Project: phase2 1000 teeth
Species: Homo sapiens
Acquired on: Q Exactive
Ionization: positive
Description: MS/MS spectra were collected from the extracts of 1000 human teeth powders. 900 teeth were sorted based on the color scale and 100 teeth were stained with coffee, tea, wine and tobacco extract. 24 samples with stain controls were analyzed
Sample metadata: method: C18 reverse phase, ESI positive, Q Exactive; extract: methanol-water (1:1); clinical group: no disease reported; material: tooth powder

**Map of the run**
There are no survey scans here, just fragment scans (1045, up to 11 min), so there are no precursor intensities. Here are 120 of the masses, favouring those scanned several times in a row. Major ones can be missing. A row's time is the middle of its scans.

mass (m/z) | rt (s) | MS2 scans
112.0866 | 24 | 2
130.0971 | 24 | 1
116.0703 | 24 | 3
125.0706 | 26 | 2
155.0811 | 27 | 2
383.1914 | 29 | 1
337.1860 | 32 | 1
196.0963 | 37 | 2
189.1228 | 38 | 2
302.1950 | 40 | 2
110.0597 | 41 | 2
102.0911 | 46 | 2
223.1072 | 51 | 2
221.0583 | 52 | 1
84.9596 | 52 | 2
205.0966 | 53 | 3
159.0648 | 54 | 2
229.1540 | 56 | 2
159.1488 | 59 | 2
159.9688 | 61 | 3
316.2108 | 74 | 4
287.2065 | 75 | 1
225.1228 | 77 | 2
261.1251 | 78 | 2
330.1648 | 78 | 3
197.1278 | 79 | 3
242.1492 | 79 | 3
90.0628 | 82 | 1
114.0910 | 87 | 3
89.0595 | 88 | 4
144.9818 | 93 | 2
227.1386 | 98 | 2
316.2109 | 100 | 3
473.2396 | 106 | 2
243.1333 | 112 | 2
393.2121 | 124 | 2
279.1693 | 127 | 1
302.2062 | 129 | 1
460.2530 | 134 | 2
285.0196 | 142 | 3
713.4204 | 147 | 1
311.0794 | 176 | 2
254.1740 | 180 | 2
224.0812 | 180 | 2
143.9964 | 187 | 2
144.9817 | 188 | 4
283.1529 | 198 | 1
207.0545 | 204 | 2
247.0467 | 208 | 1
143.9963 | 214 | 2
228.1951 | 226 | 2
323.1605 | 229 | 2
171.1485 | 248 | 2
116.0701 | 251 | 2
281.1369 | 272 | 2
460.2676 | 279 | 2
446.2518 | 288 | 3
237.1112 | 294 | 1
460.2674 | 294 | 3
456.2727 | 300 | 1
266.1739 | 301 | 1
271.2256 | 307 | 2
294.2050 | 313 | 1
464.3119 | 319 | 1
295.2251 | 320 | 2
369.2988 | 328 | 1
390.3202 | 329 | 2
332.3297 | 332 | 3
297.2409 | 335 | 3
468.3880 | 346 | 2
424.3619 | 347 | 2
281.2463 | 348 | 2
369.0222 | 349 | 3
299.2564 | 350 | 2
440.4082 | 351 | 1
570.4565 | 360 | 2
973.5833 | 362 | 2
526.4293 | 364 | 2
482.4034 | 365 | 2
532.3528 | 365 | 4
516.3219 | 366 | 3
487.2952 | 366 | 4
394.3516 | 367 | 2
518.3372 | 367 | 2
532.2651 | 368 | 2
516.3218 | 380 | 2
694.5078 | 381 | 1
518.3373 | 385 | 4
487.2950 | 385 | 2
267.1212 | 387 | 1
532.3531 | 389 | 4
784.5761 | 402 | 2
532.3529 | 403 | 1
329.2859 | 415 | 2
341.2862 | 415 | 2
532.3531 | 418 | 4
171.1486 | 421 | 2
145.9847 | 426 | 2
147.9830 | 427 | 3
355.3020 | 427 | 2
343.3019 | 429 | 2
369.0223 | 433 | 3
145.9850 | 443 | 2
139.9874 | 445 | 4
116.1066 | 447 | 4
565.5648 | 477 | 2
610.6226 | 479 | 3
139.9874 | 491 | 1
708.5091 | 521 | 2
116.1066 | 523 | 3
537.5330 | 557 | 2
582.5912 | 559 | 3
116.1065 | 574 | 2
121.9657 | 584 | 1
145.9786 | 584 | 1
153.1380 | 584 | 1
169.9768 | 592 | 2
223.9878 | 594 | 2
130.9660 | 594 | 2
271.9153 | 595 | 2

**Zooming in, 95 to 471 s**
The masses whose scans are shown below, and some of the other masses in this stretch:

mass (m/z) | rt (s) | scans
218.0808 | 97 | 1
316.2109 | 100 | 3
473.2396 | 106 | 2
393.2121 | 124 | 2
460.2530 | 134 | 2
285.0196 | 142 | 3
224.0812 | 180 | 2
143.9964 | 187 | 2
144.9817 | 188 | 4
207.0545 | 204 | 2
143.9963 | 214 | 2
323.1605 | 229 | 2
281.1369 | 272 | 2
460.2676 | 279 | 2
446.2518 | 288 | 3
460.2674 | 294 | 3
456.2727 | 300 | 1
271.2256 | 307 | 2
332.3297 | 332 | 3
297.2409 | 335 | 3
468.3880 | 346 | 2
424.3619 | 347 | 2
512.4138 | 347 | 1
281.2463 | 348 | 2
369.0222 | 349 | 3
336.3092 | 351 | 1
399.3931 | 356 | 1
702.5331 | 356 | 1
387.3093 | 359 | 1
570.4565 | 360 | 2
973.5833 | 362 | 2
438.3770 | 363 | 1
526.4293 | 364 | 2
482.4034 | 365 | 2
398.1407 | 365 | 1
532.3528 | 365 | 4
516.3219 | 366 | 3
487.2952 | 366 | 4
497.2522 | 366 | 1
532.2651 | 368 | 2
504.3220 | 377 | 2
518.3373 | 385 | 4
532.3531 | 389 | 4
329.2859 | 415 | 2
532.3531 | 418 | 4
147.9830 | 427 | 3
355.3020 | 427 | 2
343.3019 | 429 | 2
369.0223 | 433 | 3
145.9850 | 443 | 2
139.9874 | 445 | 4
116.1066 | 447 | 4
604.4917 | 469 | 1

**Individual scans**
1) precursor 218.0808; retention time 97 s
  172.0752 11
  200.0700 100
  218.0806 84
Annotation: C12H12NO3+; most likely C12H11NO3 as [M+H]+. No structure assigned. Estimated probability 0.88.
Fragment ions: 172.0752 C11H10NO+; 200.0700 C12H10NO2+; 218.0806 C12H12NO3+ (precursor)

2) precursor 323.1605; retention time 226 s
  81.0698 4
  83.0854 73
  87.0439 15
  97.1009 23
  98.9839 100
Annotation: C14H28O6P+; most likely C14H27O6P as [M+H]+. No structure assigned. Estimated probability 0.97. Class: Organic phosphoric acids and derivatives.
Fragment ions: 81.0698 C6H9+; 83.0854 C6H11+; 87.0439 C4H7O2+; 97.1009 C7H13+; 98.9839 H4O4P+
Chance of each structure for C14H27O6P [M+H]+: 0.46 10-Methacryloyloxydecyl dihydrogen phosphate, C=C(C)C(=O)OCCCCCCCCCCOP(=O)(O)O; 0.10 10-phosphonooxydecyl but-2-enoate, CC=CC(=O)OCCCCCCCCCCOP(=O)(O)O; 0.03 2-phosphonooxydecyl 2-methylprop-2-enoate, C=C(C)C(=O)OCC(CCCCCCCC)OP(=O)(O)O; 0.41 other

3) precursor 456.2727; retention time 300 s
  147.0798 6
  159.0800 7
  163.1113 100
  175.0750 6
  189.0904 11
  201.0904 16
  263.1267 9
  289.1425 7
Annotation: Ion formula C27H38NO5+; adduct and structure open. Estimated probability 0.99.
Fragment ions: 147.0798 C10H11O+; 159.0800 C11H11O+; 163.1113 C11H15O+; 175.0750 C11H11O2+; 189.0904 C12H13O2+; 201.0904 C13H13O2+; 263.1267 C15H19O4+; 289.1425 C17H21O4+

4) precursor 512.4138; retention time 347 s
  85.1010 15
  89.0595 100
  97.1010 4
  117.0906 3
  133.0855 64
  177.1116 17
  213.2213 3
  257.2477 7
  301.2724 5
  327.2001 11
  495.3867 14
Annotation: [M+NH4]+ of C26H54O8; probably Dodecylheptaglycol, CCCCCCCCCCCCOCCOCCOCCOCCOCCOCCOCCO or a near isomer. Estimated probability 0.70. Class: Organooxygen compounds.
Fragment ions: 85.1010 C6H13+; 89.0595 C4H9O2+; 133.0855 C6H13O3+; 177.1116 C8H17O4+; 257.2477 C16H33O2+; 327.2001 C14H31O8+; 495.3867 C26H55O8+

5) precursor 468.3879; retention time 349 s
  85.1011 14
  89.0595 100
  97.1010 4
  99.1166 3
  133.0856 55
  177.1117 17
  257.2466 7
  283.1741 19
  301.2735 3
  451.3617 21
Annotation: C24H54NO7+; most likely C24H50O7 as [M+NH4]+. No structure assigned. Estimated probability 0.82. Class: Organooxygen compounds.
Fragment ions: 85.1011 C6H13+; 97.1010 C7H13+; 257.2466 C16H33O2+; 283.1741 C12H27O7+; 451.3617 C24H51O7+
Chance of each structure for C24H50O7 [M+NH4]+: 0.38 Hexaethylene glycol monododecyl ether, CCCCCCCCCCCCOCCOCCOCCOCCOCCOCCO; 0.05 CCCCCCCCCCC(C)OCCOCCOCCOCCOCCOCCO (in silico); 0.57 other

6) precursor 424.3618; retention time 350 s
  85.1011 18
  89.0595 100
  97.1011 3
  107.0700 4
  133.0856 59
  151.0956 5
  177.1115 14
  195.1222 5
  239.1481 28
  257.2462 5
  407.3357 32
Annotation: [M+NH4]+ of C22H46O6; probably Laureth-5, CCCCCCCCCCCCOCCOCCOCCOCCOCCO or a near isomer. Estimated probability 0.82. Class: Organooxygen compounds.
Fragment ions: 85.1011 C6H13+; 151.0956 C6H15O4+; 195.1222 C8H19O5+; 239.1481 C10H23O6+; 407.3357 C22H47O6+

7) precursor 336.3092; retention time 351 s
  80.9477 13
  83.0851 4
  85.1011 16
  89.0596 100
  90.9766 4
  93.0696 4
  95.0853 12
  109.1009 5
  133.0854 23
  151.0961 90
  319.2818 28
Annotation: [M+NH4]+ of C18H38O4; probably Triethylene Glycol Monododecyl Ether, CCCCCCCCCCCCOCCOCCOCCO or a near isomer. Estimated probability 0.71. Class: Organooxygen compounds.
Fragment ions: 83.0851 C6H11+; 85.1011 C6H13+; 95.0853 C7H11+; 109.1009 C8H13+; 151.0961 C6H15O4+; 319.2818 C18H39O4+

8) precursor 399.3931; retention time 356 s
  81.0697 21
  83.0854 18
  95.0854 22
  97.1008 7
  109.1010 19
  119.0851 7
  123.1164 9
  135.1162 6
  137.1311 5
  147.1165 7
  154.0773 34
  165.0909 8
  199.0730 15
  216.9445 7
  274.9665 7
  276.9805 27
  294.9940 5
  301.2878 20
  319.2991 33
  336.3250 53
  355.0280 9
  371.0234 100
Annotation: Fragments with one fitting formula: 147.1165 C11H15+, 135.1162 C10H15+, 123.1164 C9H15+, 119.0851 C9H11+, 109.1010 C8H13+, 97.1008 C7H13+, 95.0854 C7H11+, 83.0854 C6H11+, 81.0697 C6H9+. No confident formula. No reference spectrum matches.

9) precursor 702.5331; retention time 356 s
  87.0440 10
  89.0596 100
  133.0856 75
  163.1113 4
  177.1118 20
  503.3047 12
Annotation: Tentative composition C35H76NO12+. Estimated probability 0.58.
Fragment ions: 87.0440 C4H7O2+; 89.0596 C4H9O2+; 133.0856 C6H13O3+; 163.1113 C11H15O+; 177.1118 C8H17O4+; 503.3047 C22H47O12+
Chance of each structure for C35H72O12 [M+NH4]+: 0.41 CCCCCCCCCCCCCOCCOCCOCCOCCOCCOCCOCCOCCOCCOCCOCCO; 0.59 other

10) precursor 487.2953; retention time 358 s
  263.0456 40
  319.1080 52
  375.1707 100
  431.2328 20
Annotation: Tentatively CC(C)(C)c1cc2c(c(C(C)(C)C)c1)OP(=O)(O)Oc1c(cc(C(C)(C)C)cc1C(C)(C)C)C2 (C29H43O4P, [M+H]+). Estimated probability 0.54. Class: Organic phosphoric acids and derivatives.
Fragment ions: 263.0456 C13H12O4P+; 319.1080 C17H20O4P+; 375.1707 C21H28O4P+; 431.2328 C25H36O4P+
Chance of each structure for C29H43O4P [M+H]+: 0.54 CC(C)(C)c1cc2c(c(C(C)(C)C)c1)OP(=O)(O)Oc1c(cc(C(C)(C)C)cc1C(C)(C)C)C2; 0.04 CC(C)(C)c1ccc2c(C(C)(C)C)c1Cc1c(C(C)(C)C)ccc(c1C(C)(C)C)OP(=O)(O)O2; 0.04 COP1(=O)Oc2c(cc(C(C)(C)C)cc2C(C)(C)C)-c2cc(C(C)(C)C)cc(C(C)(C)C)c2O1; 0.04 CC(C)(C)c1cc2c(c(C(C)(C)C)c1)Cc1c(cc(C(C)(C)C)cc1C(C)(C)C)OP(=O)(O)O2; 0.34 other

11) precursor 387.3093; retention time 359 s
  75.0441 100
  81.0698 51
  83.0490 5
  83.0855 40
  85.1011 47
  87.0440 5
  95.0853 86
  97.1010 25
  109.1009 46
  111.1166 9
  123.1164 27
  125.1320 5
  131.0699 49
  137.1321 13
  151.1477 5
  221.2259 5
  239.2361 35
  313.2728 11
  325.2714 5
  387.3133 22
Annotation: C22H43O5+; most likely C22H42O5 as [M+H]+. No structure assigned. Estimated probability 0.73.
Fragment ions: 75.0441 C3H7O2+; 81.0698 C6H9+; 83.0490 C5H7O+; 83.0855 C6H11+; 85.1011 C6H13+; 87.0440 C4H7O2+; 95.0853 C7H11+; 97.1010 C7H13+; 109.1009 C8H13+; 111.1166 C8H15+; 123.1164 C9H15+; 125.1320 C9H17+; 131.0699 C6H11O3+; 137.1321 C10H17+; 151.1477 C11H19+; 221.2259 C16H29+; 239.2361 C16H31O+; 313.2728 C19H37O3+; 325.2714 C20H37O3+; 387.3133 C22H43O5+ (precursor)
Chance of each structure for C22H44O6 [M+H-H2O]+: 0.05 [3-(2,3-dihydroxypropoxy)-2-hydroxypropyl] hexadecanoate, CCCCCCCCCCCCCCCC(=O)OCC(O)COCC(O)CO; 0.95 other

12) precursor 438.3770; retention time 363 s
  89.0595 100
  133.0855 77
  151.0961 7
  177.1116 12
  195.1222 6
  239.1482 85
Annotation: C23H52NO6+; most likely C23H48O6 as [M+NH4]+. No structure assigned. Estimated probability 0.89. Class: Organooxygen compounds.
Fragment ions: 151.0961 C6H15O4+; 195.1222 C8H19O5+; 239.1482 C10H23O6+
Chance of each structure for C23H48O6 [M+NH4]+: 0.20 2-[2-[2-[2-(2-tridecoxyethoxy)ethoxy]ethoxy]ethoxy]ethanol, CCCCCCCCCCCCCOCCOCCOCCOCCOCCO; 0.11 CCCCCCCCCCCC(C)OCCOCCOCCOCCOCCO (in silico); 0.69 other

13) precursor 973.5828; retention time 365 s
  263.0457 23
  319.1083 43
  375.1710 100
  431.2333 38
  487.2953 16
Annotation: Elutes with scan 10, and together they fit one molecule, C29H43O4P, as [M+H]+ there and [2M+H]+ here. That would make the ion C58H87O8P2+.
Fragment ions: 263.0457 C13H12O4P+; 319.1083 C17H20O4P+; 375.1710 C21H28O4P+

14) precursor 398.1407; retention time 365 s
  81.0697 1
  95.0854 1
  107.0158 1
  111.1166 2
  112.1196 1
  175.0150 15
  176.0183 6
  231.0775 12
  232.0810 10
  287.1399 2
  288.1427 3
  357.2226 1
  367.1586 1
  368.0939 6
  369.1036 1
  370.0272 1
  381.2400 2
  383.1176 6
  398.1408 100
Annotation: Tentative formulas, best first: C16H25NNaO9+ 0.60. Top candidate: [M+Na]+ of C16H25NO9. Assuming C16H25NNaO9+: peaks explained: 368.0939 C14H19NNaO9+, 288.1427 C13H22NO6+, 232.0810 C9H14NO6+, 111.1166 C8H15+, 95.0854 C7H11+, 81.0697 C6H9+. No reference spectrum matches.

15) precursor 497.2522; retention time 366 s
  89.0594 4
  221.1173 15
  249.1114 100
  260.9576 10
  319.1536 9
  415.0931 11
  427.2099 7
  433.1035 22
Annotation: Tentative composition C29H37O7+. Estimated probability 0.59.
Fragment ions: 221.1173 C13H17O3+; 249.1114 C14H17O4+; 319.1536 C18H23O5+; 427.2099 C25H31O6+

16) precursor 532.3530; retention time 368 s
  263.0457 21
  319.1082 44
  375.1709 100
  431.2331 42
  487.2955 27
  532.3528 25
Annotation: Precursor loses C2H7N to 487.2955. Tentative formulas, best first: C31H51NO4P+ 0.41. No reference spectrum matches.

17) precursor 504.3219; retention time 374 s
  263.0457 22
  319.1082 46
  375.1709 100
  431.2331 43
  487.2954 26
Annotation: Tentatively CC(C)(C)c1cc2c(c(C(C)(C)C)c1)OP(=O)(O)Oc1c(cc(C(C)(C)C)cc1C(C)(C)C)C2 (C29H43O4P, [M+NH4]+). Estimated probability 0.63.
Fragment ions: 263.0457 C13H12O4P+; 319.1082 C17H20O4P+; 375.1709 C21H28O4P+; 431.2331 C25H36O4P+; 487.2954 C29H44O4P+
Chance of each structure for C29H43O4P [M+NH4]+: 0.63 CC(C)(C)c1cc2c(c(C(C)(C)C)c1)OP(=O)(O)Oc1c(cc(C(C)(C)C)cc1C(C)(C)C)C2; 0.37 other

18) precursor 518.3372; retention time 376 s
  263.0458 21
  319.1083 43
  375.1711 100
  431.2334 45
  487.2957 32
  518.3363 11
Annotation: Precursor loses CH5N to 487.2957. Tentative formulas, best first: C30H49NO4P+ 0.36. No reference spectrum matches.

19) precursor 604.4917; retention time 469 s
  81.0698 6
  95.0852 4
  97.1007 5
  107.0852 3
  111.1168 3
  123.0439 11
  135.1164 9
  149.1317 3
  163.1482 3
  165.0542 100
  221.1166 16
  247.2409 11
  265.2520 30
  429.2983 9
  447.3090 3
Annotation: C37H66NO5+; most likely C37H62O5 as [M+NH4]+. No structure assigned. Estimated probability 0.96.
Fragment ions: 81.0698 C6H9+; 97.1007 C7H13+; 123.0439 C7H7O2+; 135.1164 C10H15+; 165.0542 C9H9O3+; 221.1166 C13H17O3+; 247.2409 C18H31+; 265.2520 C18H33O+

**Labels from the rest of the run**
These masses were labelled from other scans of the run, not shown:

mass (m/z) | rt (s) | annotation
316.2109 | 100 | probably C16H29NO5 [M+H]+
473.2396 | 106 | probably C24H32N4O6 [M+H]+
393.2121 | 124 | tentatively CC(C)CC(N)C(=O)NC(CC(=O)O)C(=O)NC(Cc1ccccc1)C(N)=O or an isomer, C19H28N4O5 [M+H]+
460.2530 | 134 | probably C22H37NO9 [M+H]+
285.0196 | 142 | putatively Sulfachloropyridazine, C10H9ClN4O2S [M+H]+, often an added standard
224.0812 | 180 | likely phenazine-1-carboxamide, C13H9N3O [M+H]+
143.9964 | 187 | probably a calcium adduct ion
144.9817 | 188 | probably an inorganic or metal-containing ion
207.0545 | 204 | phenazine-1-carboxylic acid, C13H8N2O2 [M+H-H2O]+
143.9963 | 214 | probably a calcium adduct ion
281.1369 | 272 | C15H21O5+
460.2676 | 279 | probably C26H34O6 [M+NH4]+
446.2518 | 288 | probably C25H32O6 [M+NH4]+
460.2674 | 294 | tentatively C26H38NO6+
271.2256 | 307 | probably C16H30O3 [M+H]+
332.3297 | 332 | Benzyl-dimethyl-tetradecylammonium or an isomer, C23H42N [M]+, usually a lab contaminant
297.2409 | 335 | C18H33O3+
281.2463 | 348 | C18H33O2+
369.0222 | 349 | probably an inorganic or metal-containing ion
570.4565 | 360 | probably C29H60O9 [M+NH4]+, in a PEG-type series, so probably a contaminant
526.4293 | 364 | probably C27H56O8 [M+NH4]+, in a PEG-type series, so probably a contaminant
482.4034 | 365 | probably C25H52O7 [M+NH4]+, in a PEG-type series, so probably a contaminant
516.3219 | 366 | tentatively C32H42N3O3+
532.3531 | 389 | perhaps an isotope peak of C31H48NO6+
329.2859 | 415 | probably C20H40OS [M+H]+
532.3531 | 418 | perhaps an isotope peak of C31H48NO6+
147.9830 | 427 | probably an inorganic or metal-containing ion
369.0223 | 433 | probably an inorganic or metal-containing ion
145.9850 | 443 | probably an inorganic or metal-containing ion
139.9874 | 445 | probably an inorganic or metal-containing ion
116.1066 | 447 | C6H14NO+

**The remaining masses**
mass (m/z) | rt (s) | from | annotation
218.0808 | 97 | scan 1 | probably C12H11NO3 [M+H]+
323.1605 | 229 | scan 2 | probably C14H27O6P [M+H]+
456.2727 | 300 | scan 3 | C27H38NO5+
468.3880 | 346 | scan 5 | probably C24H50O7 [M+NH4]+, in a PEG-type series, so probably a contaminant
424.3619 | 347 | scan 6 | likely Laureth-5 or an isomer, C22H46O6 [M+NH4]+, usually a lab contaminant
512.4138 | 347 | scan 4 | likely Dodecylheptaglycol or an isomer, C26H54O8 [M+NH4]+, usually a lab contaminant
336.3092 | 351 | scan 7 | likely Triethylene Glycol Monododecyl Ether or an isomer, C18H38O4 [M+NH4]+, usually a lab contaminant
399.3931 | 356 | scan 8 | unlabelled
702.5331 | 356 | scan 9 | tentatively C35H76NO12+
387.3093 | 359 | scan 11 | probably C22H42O5 [M+H]+
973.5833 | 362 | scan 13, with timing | probably [2M+H]+ of the molecule that gives 487.2952 (C29H43O4P), usually a lab contaminant
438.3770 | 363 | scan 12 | probably C23H48O6 [M+NH4]+, in a PEG-type series, so probably a contaminant
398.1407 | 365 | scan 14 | unlabelled
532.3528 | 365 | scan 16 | unlabelled
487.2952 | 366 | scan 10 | tentatively CC(C)(C)c1cc2c(c(C(C)(C)C)c1)OP(=O)(O)Oc1c(cc(C(C)(C)C)cc1C(C)(C)C)C2, C29H43O4P [M+H]+, usually a lab contaminant
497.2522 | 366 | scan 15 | tentatively C29H37O7+
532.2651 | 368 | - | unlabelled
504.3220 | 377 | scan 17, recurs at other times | tentatively CC(C)(C)c1cc2c(c(C(C)(C)C)c1)OP(=O)(O)Oc1c(cc(C(C)(C)C)cc1C(C)(C)C)C2, C29H43O4P [M+NH4]+, usually a lab contaminant (perhaps background, or a peak's tail)
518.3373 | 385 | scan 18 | unlabelled
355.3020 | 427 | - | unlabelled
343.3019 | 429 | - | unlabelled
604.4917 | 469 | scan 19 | probably C37H62O5 [M+NH4]+

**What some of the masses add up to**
- At 366 s, 2 masses probably come from one molecule, tentatively CC(C)(C)c1cc2c(c(C(C)(C)C)c1)OP(=O)(O)Oc1c(cc(C(C)(C)C)cc1C(C)(C)C)C2 (C29H43O4P), usually a lab contaminant: 487.2952 [M+H]+ and 973.5833 [2M+H]+.